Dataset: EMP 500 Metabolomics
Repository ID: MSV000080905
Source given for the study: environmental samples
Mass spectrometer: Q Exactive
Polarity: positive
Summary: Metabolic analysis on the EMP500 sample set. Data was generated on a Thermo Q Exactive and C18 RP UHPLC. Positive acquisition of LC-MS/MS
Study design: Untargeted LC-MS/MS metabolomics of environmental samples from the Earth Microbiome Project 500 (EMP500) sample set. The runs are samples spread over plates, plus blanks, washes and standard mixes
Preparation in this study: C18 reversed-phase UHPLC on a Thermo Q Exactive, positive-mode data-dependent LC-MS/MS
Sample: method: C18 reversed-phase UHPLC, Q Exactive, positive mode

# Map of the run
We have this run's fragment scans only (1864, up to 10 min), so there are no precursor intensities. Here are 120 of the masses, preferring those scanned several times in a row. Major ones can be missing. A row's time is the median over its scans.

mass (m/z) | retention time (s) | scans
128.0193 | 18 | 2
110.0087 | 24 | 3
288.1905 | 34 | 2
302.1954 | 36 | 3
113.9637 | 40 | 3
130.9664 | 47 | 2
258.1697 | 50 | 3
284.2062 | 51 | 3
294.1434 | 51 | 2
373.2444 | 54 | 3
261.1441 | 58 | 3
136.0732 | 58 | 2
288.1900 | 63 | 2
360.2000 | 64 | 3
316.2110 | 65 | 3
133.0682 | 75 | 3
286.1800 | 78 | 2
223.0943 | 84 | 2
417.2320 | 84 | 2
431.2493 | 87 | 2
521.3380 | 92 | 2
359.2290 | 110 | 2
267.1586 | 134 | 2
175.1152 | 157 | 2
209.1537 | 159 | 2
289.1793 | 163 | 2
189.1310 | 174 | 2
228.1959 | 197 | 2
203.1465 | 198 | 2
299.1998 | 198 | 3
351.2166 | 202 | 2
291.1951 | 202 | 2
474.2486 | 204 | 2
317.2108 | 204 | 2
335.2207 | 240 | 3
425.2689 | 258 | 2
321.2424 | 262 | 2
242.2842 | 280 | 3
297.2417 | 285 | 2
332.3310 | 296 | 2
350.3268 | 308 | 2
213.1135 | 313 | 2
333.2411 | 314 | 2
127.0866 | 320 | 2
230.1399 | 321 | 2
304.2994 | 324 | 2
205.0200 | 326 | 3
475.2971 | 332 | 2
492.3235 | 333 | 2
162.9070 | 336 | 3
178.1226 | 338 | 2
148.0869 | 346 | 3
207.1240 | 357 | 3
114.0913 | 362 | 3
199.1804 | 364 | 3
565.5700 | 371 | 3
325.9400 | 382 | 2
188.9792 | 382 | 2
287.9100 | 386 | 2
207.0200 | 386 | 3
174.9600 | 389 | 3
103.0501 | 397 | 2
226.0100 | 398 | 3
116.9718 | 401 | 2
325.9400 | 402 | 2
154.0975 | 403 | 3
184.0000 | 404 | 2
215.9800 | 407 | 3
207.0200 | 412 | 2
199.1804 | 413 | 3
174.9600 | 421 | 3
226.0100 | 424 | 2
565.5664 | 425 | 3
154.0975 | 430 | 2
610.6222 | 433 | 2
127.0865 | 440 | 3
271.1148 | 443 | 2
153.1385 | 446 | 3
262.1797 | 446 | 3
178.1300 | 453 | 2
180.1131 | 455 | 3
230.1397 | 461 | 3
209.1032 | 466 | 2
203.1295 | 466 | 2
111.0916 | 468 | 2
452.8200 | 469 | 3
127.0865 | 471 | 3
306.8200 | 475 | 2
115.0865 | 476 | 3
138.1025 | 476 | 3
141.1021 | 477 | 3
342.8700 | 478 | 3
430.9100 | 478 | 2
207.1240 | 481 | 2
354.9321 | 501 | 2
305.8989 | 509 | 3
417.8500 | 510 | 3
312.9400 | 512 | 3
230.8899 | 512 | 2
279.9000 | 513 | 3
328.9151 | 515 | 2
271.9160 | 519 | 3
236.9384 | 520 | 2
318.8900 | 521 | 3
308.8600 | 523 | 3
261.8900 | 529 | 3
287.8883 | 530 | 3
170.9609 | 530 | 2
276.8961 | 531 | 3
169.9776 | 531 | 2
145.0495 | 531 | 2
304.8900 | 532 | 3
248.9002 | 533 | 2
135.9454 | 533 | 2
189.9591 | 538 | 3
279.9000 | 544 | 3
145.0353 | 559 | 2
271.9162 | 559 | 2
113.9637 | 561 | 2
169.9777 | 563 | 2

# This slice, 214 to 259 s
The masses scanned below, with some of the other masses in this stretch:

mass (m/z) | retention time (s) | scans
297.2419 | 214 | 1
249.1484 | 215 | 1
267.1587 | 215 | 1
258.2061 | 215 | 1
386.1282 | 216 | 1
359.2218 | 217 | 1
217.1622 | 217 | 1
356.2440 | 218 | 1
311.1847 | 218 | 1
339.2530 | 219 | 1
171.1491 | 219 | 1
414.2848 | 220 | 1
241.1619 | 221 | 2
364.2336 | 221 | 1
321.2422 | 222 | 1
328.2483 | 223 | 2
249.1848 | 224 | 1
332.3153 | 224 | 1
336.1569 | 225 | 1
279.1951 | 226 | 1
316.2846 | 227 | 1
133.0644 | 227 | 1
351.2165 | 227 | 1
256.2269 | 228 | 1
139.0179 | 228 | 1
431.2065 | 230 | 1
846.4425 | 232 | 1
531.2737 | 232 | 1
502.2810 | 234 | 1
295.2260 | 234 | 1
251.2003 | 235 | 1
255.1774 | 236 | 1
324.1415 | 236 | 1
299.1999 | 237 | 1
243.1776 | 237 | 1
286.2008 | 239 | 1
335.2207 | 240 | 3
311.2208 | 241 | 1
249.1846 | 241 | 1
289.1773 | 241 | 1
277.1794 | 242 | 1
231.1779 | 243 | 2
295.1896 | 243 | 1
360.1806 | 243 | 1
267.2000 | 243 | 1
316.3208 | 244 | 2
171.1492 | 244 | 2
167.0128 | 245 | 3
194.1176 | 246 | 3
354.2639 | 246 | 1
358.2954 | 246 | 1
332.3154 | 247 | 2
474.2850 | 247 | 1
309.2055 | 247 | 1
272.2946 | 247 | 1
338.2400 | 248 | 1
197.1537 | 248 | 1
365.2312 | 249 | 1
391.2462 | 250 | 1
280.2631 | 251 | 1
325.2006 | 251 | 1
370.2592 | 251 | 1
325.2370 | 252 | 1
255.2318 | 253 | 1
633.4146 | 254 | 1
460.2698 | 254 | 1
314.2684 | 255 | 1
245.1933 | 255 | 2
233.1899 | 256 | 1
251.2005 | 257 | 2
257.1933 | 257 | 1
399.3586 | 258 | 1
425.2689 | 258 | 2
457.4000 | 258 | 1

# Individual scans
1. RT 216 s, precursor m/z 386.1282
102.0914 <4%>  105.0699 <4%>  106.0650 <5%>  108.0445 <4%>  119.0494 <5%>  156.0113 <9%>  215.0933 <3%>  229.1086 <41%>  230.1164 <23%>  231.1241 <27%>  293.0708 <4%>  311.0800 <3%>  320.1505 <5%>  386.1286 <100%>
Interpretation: C18H20N5O3S+; most likely C18H19N5O3S as [M+H]+. No structure assigned.
Possible structures for C18H19N5O3S [M+H]+ (probability):
- COc1cc(NS(=O)(=O)c2ccc(N)cc2)nc(N(C)c2ccccc2)n1 (in silico) (10%)
- something else (90%)
Peak assignments:
- 386.1286: C18H20N5O3S+ precursor
- 320.1505: C18H18N5O+ (loss of H2O2S)
- 293.0708: C12H13N4O3S+ (loss of C6H7N)
- 231.1241: C12H15N4O+
- 230.1164: C12H14N4O+•
- 229.1086: C12H13N4O+
- 215.0933: C11H11N4O+
- 156.0113: C6H6NO2S+
- 119.0494: C8H7O+
- 108.0445: C6H6NO+
- 106.0650: C7H8N+
- 105.0699: C8H9+
- 102.0914: C5H12NO+

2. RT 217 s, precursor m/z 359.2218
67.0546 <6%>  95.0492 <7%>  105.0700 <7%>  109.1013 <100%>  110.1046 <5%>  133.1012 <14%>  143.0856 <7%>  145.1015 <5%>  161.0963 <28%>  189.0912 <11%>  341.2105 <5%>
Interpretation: Composition C22H31O4+; not identified further.
Peak assignments:
- 341.2105: C22H29O3+ (loss of H2O)
- 189.0912: C12H13O2+
- 161.0963: C11H13O+
- 145.1015: C11H13+
- 143.0856: C11H11+
- 133.1012: C10H13+
- 109.1013: C8H13+
- 105.0700: C8H9+
- 95.0492: C6H7O+
- 67.0546: C5H7+

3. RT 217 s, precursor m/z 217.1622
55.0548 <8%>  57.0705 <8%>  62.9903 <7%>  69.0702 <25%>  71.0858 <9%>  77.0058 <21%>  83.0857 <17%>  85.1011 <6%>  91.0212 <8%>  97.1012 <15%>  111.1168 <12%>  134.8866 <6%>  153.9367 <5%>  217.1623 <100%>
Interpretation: C12H25OS+; most likely C12H24OS as [M+H]+. No structure assigned.
Possible structures for C12H24OS [M+H]+ (probability):
- CCCCCCCCCCCC=S=O (in silico) (10%)
- something else (90%)
Peak assignments:
- 217.1623: C12H25OS+ precursor
- 111.1168: C8H15+
- 97.1012: C7H13+
- 91.0212: C3H7OS+
- 85.1011: C6H13+
- 83.0857: C6H11+
- 77.0058: C2H5OS+
- 71.0858: C5H11+
- 69.0702: C5H9+
- 62.9903: CH3OS+
- 57.0705: C4H9+
- 55.0548: C4H7+

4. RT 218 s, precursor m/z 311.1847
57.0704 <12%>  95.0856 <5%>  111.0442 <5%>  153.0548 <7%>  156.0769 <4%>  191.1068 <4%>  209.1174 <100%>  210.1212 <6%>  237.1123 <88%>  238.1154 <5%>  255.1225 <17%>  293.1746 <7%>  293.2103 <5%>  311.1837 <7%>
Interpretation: Composition C17H27O5+; not identified further.
Peak assignments:
- 311.1837: C17H27O5+ precursor
- 293.1746: C17H25O4+ (loss of H2O)
- 255.1225: C13H19O5+ (loss of C4H8)
- 237.1123: C13H17O4+ (loss of C4H10O)
- 209.1174: C12H17O3+
- 191.1068: C12H15O2+
- 153.0548: C8H9O3+
- 111.0442: C6H7O2+
- 95.0856: C7H11+
- 57.0704: C4H9+

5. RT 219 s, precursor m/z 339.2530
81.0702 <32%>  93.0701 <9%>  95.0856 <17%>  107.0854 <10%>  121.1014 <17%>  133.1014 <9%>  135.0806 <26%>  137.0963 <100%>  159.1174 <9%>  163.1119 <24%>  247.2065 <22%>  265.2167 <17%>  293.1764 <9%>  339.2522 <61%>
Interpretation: Composition C20H35O4+; not identified further.
Peak assignments:
- 339.2522: C20H35O4+ precursor
- 265.2167: C17H29O2+ (loss of C3H6O2)
- 247.2065: C17H27O+ (loss of C3H8O3)
- 163.1119: C11H15O+
- 159.1174: C12H15+
- 137.0963: C9H13O+
- 135.0806: C9H11O+
- 133.1014: C10H13+
- 121.1014: C9H13+
- 107.0854: C8H11+
- 95.0856: C7H11+
- 93.0701: C7H9+
- 81.0702: C6H9+

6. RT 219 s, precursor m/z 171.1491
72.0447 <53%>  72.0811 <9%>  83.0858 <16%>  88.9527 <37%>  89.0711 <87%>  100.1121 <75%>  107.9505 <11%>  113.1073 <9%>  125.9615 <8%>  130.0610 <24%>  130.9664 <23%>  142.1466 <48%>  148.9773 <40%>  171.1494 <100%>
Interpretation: C9H19N2O+; most likely C9H18N2O as [M+H]+. No structure assigned.
Possible structures for C9H18N2O [M+H]+ (probability):
- 3-Cyclohexyl-1,1-dimethylurea, CN(C)C(=O)NC1CCCCC1 (33%)
- 1-Cyclohexyl-3-ethylurea, CCNC(=O)NC1CCCCC1 (4%)
- something else (63%)
Peak assignments:
- 171.1494: C9H19N2O+ precursor
- 113.1073: C6H13N2+ (loss of C3H6O)
- 100.1121: C6H14N+ (loss of C3H5NO)
- 89.0711: C3H9N2O+ (loss of C6H10)
- 83.0858: C6H11+ (loss of C3H8N2O)
- 72.0811: C4H10N+ (loss of C5H9NO)
- 72.0447: C3H6NO+ (loss of C6H13N)

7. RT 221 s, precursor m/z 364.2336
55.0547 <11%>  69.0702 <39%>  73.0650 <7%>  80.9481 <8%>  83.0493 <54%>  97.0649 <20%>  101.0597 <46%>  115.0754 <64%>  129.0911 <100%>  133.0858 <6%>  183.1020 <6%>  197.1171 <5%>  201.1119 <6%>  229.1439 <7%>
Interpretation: C17H34NO7+; most likely C17H30O7 as [M+NH4]+. No structure assigned.
Peak assignments:
- 229.1439: C12H21O4+
- 201.1119: C10H17O4+
- 197.1171: C11H17O3+
- 183.1020: C10H15O3+
- 133.0858: C6H13O3+
- 129.0911: C7H13O2+
- 115.0754: C6H11O2+
- 101.0597: C5H9O2+
- 97.0649: C6H9O+
- 83.0493: C5H7O+
- 73.0650: C4H9O+
- 69.0702: C5H9+
- 55.0547: C4H7+

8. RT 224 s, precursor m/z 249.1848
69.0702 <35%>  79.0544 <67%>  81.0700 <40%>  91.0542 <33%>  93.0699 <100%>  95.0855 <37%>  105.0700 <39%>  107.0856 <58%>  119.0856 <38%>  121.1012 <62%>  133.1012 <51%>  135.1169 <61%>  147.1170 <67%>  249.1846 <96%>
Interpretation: Composition C16H25O2+; not identified further.
Peak assignments:
- 249.1846: C16H25O2+ precursor
- 147.1170: C11H15+
- 135.1169: C10H15+
- 133.1012: C10H13+
- 121.1012: C9H13+
- 119.0856: C9H11+
- 107.0856: C8H11+
- 105.0700: C8H9+
- 95.0855: C7H11+
- 93.0699: C7H9+
- 91.0542: C7H7+
- 81.0700: C6H9+
- 79.0544: C6H7+
- 69.0702: C5H9+

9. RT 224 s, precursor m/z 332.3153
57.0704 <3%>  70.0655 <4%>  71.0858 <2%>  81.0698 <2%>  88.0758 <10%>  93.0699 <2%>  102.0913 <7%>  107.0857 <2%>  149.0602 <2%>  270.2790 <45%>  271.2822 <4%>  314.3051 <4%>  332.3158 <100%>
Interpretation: Composition C19H42NO3+; not identified further.
Peak assignments:
- 332.3158: C19H42NO3+ precursor
- 314.3051: C19H40NO2+ (loss of H2O)
- 270.2790: C17H36NO+ (loss of C2H6O2)
- 107.0857: C8H11+
- 93.0699: C7H9+
- 81.0698: C6H9+
- 71.0858: C5H11+
- 57.0704: C4H9+

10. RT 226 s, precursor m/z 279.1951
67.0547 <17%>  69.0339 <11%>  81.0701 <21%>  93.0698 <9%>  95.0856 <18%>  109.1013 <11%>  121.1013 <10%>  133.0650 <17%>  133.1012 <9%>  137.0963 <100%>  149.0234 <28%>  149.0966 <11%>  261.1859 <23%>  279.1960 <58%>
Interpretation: Composition C17H27O3+; not identified further.
Peak assignments:
- 279.1960: C17H27O3+ precursor
- 261.1859: C17H25O2+ (loss of H2O)
- 149.0966: C10H13O+
- 137.0963: C9H13O+
- 133.1012: C10H13+
- 133.0650: C9H9O+
- 121.1013: C9H13+
- 109.1013: C8H13+
- 95.0856: C7H11+
- 93.0698: C7H9+
- 81.0701: C6H9+
- 69.0339: C4H5O+
- 67.0547: C5H7+

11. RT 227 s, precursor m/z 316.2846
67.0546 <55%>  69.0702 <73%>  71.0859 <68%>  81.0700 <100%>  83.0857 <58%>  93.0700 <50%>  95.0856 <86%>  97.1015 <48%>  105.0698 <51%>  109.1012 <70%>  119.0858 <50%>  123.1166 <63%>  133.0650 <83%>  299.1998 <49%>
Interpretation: Ion formula probably C18H38NO3+.
Peak assignments:
- 123.1166: C9H15+
- 119.0858: C9H11+
- 109.1012: C8H13+
- 105.0698: C8H9+
- 97.1015: C7H13+
- 95.0856: C7H11+
- 93.0700: C7H9+
- 83.0857: C6H11+
- 81.0700: C6H9+
- 71.0859: C5H11+
- 69.0702: C5H9+
- 67.0546: C5H7+

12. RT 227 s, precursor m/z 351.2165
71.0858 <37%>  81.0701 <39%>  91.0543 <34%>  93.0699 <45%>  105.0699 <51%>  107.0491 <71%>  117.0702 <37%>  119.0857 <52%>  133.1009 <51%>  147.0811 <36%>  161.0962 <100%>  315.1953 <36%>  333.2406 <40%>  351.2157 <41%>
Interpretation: Composition C20H31O5+; not identified further.
Peak assignments:
- 351.2157: C20H31O5+ precursor
- 315.1953: C20H27O3+ (loss of 2 H2O)
- 161.0962: C11H13O+
- 147.0811: C10H11O+
- 133.1009: C10H13+
- 119.0857: C9H11+
- 117.0702: C9H9+
- 107.0491: C7H7O+
- 105.0699: C8H9+
- 93.0699: C7H9+
- 91.0543: C7H7+
- 81.0701: C6H9+
- 71.0858: C5H11+

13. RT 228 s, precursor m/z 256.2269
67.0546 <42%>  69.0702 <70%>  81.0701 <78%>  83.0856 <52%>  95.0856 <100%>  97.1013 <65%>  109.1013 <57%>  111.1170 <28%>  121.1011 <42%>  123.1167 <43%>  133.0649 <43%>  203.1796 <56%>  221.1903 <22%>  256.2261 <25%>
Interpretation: Composition C15H30NO2+; not identified further.
Peak assignments:
- 256.2261: C15H30NO2+ precursor
- 221.1903: C15H25O+ (loss of H2O + NH3)
- 203.1796: C15H23+ (loss of 2 H2O + NH3)
- 123.1167: C9H15+
- 121.1011: C9H13+
- 111.1170: C8H15+
- 109.1013: C8H13+
- 97.1013: C7H13+
- 95.0856: C7H11+
- 83.0856: C6H11+
- 81.0701: C6H9+
- 69.0702: C5H9+
- 67.0546: C5H7+

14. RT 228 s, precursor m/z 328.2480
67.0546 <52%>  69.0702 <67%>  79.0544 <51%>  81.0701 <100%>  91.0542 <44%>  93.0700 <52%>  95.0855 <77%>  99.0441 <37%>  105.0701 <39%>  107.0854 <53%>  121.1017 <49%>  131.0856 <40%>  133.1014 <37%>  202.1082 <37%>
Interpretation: Composition C18H34NO4+; not identified further.
Peak assignments:
- 202.1082: C9H16NO4+
- 133.1014: C10H13+
- 131.0856: C10H11+
- 121.1017: C9H13+
- 107.0854: C8H11+
- 105.0701: C8H9+
- 99.0441: C5H7O2+
- 95.0855: C7H11+
- 93.0700: C7H9+
- 91.0542: C7H7+
- 81.0701: C6H9+
- 79.0544: C6H7+
- 69.0702: C5H9+
- 67.0546: C5H7+

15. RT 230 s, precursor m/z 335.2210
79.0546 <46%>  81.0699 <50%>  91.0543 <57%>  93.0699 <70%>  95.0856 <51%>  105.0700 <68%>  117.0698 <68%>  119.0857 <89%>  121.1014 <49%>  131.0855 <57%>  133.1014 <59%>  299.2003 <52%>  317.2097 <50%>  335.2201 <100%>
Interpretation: C20H31O4+; most likely C20H30O4 as [M+H]+. No structure assigned.
Peak assignments:
- 335.2201: C20H31O4+ precursor
- 317.2097: C20H29O3+ (loss of H2O)
- 299.2003: C20H27O2+ (loss of 2 H2O)
- 133.1014: C10H13+
- 131.0855: C10H11+
- 121.1014: C9H13+
- 119.0857: C9H11+
- 117.0698: C9H9+
- 105.0700: C8H9+
- 95.0856: C7H11+
- 93.0699: C7H9+
- 91.0543: C7H7+
- 81.0699: C6H9+
- 79.0546: C6H7+

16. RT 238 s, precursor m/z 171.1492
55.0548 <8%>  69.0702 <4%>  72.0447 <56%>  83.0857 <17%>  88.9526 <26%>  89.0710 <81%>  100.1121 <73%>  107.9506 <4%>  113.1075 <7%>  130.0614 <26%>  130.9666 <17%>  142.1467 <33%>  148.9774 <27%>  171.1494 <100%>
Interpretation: C9H19N2O+; most likely C9H18N2O as [M+H]+. No structure assigned.
Possible structures for C9H18N2O [M+H]+ (probability):
- 3-Cyclohexyl-1,1-dimethylurea, CN(C)C(=O)NC1CCCCC1 (33%)
- 1-Cyclohexyl-3-ethylurea, CCNC(=O)NC1CCCCC1 (4%)
- something else (63%)
Peak assignments:
- 171.1494: C9H19N2O+ precursor
- 113.1075: C6H13N2+ (loss of C3H6O)
- 100.1121: C6H14N+ (loss of C3H5NO)
- 89.0710: C3H9N2O+ (loss of C6H10)
- 83.0857: C6H11+ (loss of C3H8N2O)
- 72.0447: C3H6NO+ (loss of C6H13N)
- 69.0702: C5H9+
- 55.0548: C4H7+

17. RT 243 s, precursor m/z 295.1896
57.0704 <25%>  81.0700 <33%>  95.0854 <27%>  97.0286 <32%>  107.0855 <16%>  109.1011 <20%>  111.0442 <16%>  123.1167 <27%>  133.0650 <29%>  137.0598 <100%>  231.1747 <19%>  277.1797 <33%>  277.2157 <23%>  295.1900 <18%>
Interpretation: Composition C17H27O4+; not identified further.
Peak assignments:
- 295.1900: C17H27O4+ precursor
- 277.1797: C17H25O3+ (loss of H2O)
- 231.1747: C16H23O+ (loss of CH2O2 + H2O)
- 137.0598: C8H9O2+
- 133.0650: C9H9O+
- 123.1167: C9H15+
- 111.0442: C6H7O2+
- 109.1011: C8H13+
- 107.0855: C8H11+
- 97.0286: C5H5O2+
- 95.0854: C7H11+
- 81.0700: C6H9+
- 57.0704: C4H9+

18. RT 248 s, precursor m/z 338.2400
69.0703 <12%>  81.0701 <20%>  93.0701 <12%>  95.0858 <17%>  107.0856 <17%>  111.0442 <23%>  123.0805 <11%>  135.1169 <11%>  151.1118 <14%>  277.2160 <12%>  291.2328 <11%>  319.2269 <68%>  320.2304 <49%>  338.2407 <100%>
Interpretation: Composition C20H33O4+; not identified further. The selected precursor is its M+1 isotope peak.

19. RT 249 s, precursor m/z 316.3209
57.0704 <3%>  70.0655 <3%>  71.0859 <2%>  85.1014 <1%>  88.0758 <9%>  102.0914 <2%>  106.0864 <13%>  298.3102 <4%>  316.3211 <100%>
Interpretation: Composition C19H42NO2+; not identified further.
Peak assignments:
- 316.3211: C19H42NO2+ precursor
- 298.3102: C19H40NO+ (loss of H2O)
- 85.1014: C6H13+
- 71.0859: C5H11+
- 57.0704: C4H9+

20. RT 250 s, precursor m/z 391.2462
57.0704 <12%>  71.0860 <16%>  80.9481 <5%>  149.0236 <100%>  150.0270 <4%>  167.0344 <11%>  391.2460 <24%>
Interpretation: C21H36NaO5+; most likely C21H36O5 as [M+Na]+. No structure assigned. This scan alone may not settle the call.
Peak assignments:
- 391.2460: C21H36NaO5+ precursor
- 167.0344: C8H7O4+
- 149.0236: C8H5O3+
- 71.0860: C5H11+
- 57.0704: C4H9+

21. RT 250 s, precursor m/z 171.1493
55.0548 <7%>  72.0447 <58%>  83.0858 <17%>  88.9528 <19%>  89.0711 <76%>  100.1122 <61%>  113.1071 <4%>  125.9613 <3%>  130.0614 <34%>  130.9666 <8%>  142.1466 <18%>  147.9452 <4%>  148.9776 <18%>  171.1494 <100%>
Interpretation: C9H19N2O+; most likely C9H18N2O as [M+H]+. No structure assigned.
Peak assignments:
- 171.1494: C9H19N2O+ precursor
- 113.1071: C6H13N2+ (loss of C3H6O)
- 100.1122: C6H14N+ (loss of C3H5NO)
- 89.0711: C3H9N2O+ (loss of C6H10)
- 83.0858: C6H11+ (loss of C3H8N2O)
- 72.0447: C3H6NO+ (loss of C6H13N)
- 55.0548: C4H7+

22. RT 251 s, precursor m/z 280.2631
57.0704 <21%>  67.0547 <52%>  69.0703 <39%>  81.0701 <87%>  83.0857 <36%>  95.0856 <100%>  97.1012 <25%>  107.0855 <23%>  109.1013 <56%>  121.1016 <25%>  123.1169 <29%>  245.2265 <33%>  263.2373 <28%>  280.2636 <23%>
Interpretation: Tentatively the lipid FA 18:2 amide (C18H33NO, [M+H]+).
Peak assignments:
- 280.2636: C18H34NO+ precursor
- 263.2373: C18H31O+ (loss of NH3)
- 245.2265: C18H29+ (loss of H2O + NH3)
- 123.1169: C9H15+
- 121.1016: C9H13+
- 109.1013: C8H13+
- 107.0855: C8H11+
- 97.1012: C7H13+
- 95.0856: C7H11+
- 83.0857: C6H11+
- 81.0701: C6H9+
- 69.0703: C5H9+
- 67.0547: C5H7+
- 57.0704: C4H9+

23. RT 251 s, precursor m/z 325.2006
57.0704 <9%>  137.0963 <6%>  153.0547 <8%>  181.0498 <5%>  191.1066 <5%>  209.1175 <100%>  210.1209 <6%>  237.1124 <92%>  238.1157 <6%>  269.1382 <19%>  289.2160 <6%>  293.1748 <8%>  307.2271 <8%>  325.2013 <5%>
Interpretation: Ion formula probably C18H29O5+.
Peak assignments:
- 325.2013: C18H29O5+ precursor
- 293.1748: C17H25O4+ (loss of CH4O)
- 269.1382: C14H21O5+ (loss of C4H8)
- 237.1124: C13H17O4+ (loss of C5H12O)
- 209.1175: C12H17O3+
- 191.1066: C12H15O2+
- 181.0498: C9H9O4+
- 153.0547: C8H9O3+
- 137.0963: C9H13O+
- 57.0704: C4H9+

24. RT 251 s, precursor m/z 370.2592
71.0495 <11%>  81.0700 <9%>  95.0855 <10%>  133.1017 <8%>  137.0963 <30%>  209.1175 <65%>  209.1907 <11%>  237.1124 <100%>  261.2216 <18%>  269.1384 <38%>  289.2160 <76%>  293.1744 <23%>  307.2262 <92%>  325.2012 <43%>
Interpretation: C20H36NO5+; most likely C20H32O5 as [M+NH4]+. No structure assigned.
Peak assignments:
- 325.2012: C18H29O5+ (loss of C2H7N)
- 307.2262: C19H31O3+ (loss of CH5NO2)
- 293.1744: C17H25O4+
- 289.2160: C19H29O2+
- 269.1384: C14H21O5+
- 261.2216: C18H29O+
- 209.1907: C14H25O+
- 209.1175: C12H17O3+
- 137.0963: C9H13O+
- 133.1017: C10H13+
- 95.0855: C7H11+
- 81.0700: C6H9+
- 71.0495: C4H7O+

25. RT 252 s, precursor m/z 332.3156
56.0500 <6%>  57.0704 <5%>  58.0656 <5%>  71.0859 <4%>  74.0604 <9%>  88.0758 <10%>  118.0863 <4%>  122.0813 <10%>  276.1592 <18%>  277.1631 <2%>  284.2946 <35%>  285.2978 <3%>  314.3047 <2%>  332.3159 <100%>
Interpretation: Ion formula probably C19H42NO3+.
Peak assignments:
- 332.3159: C19H42NO3+ precursor
- 314.3047: C19H40NO2+ (loss of H2O)
- 284.2946: C18H38NO+ (loss of CH4O2)
- 122.0813: C4H12NO3+
- 118.0863: C5H12NO2+
- 88.0758: C4H10NO+
- 74.0604: C3H8NO+
- 71.0859: C5H11+
- 58.0656: C3H8N+
- 57.0704: C4H9+
- 56.0500: C3H6N+

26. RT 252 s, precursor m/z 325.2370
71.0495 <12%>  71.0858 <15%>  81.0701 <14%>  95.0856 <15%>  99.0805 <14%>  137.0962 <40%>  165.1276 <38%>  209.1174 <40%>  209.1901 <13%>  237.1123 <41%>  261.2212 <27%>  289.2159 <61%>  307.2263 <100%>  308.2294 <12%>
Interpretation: C19H33O4+; most likely C19H32O4 as [M+H]+. No structure assigned.
Peak assignments:
- 307.2263: C19H31O3+ (loss of H2O)
- 289.2159: C19H29O2+ (loss of 2 H2O)
- 261.2212: C18H29O+ (loss of CH2O2 + H2O)
- 209.1901: C14H25O+
- 209.1174: C12H17O3+
- 165.1276: C11H17O+
- 137.0962: C9H13O+
- 99.0805: C6H11O+
- 95.0856: C7H11+
- 81.0701: C6H9+
- 71.0858: C5H11+
- 71.0495: C4H7O+

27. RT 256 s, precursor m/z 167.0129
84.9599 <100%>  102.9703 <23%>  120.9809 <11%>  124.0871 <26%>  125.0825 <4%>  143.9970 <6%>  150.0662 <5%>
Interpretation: Likely calcium adduct ion: CaC5H7N2O2+.

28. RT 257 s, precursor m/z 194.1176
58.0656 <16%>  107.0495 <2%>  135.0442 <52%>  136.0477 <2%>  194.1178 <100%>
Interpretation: C11H16NO2+; most likely C11H16NO2 as [M]+. No structure assigned.
Possible structures for C11H16NO2 [M]+ (probability):
- (4-carboxyphenyl)methyl-trimethylazanium, C[N+](C)(C)Cc1ccc(C(=O)O)cc1 (57%)
- (3-carboxyphenyl)methyl-trimethylazanium, C[N+](C)(C)Cc1cccc(C(=O)O)c1 (6%)
- something else (37%)
Peak assignments:
- 194.1178: C11H16NO2+ precursor
- 135.0442: C8H7O2+ (loss of C3H9N)
- 107.0495: C7H7O+ (loss of C4H9NO)
- 58.0656: C3H8N+

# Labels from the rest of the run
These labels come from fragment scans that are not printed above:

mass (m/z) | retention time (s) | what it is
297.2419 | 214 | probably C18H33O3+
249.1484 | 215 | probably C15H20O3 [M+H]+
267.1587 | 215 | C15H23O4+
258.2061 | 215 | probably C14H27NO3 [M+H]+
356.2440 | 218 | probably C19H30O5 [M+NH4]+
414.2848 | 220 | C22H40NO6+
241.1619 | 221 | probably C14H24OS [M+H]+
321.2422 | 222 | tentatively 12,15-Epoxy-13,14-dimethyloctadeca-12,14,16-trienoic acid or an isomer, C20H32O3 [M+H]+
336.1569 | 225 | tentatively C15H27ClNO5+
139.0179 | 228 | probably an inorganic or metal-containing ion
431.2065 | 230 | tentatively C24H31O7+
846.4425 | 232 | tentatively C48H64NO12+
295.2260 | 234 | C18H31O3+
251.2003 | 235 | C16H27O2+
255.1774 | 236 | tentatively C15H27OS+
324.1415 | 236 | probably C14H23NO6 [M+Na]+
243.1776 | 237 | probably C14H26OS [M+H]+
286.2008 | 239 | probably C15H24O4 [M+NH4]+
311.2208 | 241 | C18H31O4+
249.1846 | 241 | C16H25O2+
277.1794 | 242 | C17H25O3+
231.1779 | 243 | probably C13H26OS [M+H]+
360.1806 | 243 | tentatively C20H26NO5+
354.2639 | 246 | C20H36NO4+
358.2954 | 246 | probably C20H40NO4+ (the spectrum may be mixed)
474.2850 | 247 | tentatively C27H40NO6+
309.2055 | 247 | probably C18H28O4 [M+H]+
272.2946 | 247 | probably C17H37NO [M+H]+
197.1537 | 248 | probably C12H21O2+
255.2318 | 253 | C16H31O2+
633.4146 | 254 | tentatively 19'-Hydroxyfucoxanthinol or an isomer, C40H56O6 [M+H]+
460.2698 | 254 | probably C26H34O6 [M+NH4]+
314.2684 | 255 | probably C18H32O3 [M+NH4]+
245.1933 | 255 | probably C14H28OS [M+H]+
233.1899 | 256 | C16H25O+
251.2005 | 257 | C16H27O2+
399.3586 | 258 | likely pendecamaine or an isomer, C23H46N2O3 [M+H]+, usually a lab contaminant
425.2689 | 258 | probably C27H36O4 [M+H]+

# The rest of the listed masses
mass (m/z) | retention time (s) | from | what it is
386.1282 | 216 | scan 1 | probably C18H19N5O3S [M+H]+
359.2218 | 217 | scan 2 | C22H31O4+
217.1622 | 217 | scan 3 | probably C12H24OS [M+H]+
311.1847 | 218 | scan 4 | C17H27O5+
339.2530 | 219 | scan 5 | C20H35O4+
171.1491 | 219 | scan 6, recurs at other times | probably C9H18N2O [M+H]+ (perhaps background, or a peak's tail)
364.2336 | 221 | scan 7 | probably C17H30O7 [M+NH4]+
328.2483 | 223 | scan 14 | C18H34NO4+
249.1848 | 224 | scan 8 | C16H25O2+
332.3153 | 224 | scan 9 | C19H42NO3+
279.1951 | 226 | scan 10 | C17H27O3+
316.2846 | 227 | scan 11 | tentatively C18H38NO3+
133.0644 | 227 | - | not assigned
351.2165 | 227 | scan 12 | C20H31O5+
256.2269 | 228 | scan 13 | C15H30NO2+
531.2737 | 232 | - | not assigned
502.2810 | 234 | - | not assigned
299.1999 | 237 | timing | probably [M+H-2H2O]+ of the molecule that gives 335.2207 (C20H30O4)
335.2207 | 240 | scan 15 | probably C20H30O4 [M+H]+
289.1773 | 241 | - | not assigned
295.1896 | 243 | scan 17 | C17H27O4+
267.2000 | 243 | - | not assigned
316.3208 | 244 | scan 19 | C19H42NO2+
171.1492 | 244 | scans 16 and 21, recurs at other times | probably C9H18N2O [M+H]+ (perhaps background, or a peak's tail)
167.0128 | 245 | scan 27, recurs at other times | probably a calcium adduct ion (perhaps background, or a peak's tail)
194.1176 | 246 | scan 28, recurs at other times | probably C11H16NO2 [M]+ (perhaps background, or a peak's tail)
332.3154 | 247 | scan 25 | tentatively C19H42NO3+
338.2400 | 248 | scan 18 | perhaps an isotope peak of C20H33O4+
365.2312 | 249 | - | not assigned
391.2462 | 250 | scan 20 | probably C21H36O5 [M+Na]+
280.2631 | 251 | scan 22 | tentatively FA 18:2 amide, C18H33NO [M+H]+
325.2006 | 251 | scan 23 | tentatively C18H29O5+
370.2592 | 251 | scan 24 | probably C20H32O5 [M+NH4]+
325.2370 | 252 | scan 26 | probably C19H32O4 [M+H]+
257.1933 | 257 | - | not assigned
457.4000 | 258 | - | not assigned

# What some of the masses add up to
- At 240 s, 2 masses probably come from one molecule, C20H30O4: 335.2207 [M+H]+ and 299.1999 [M+H-2H2O]+.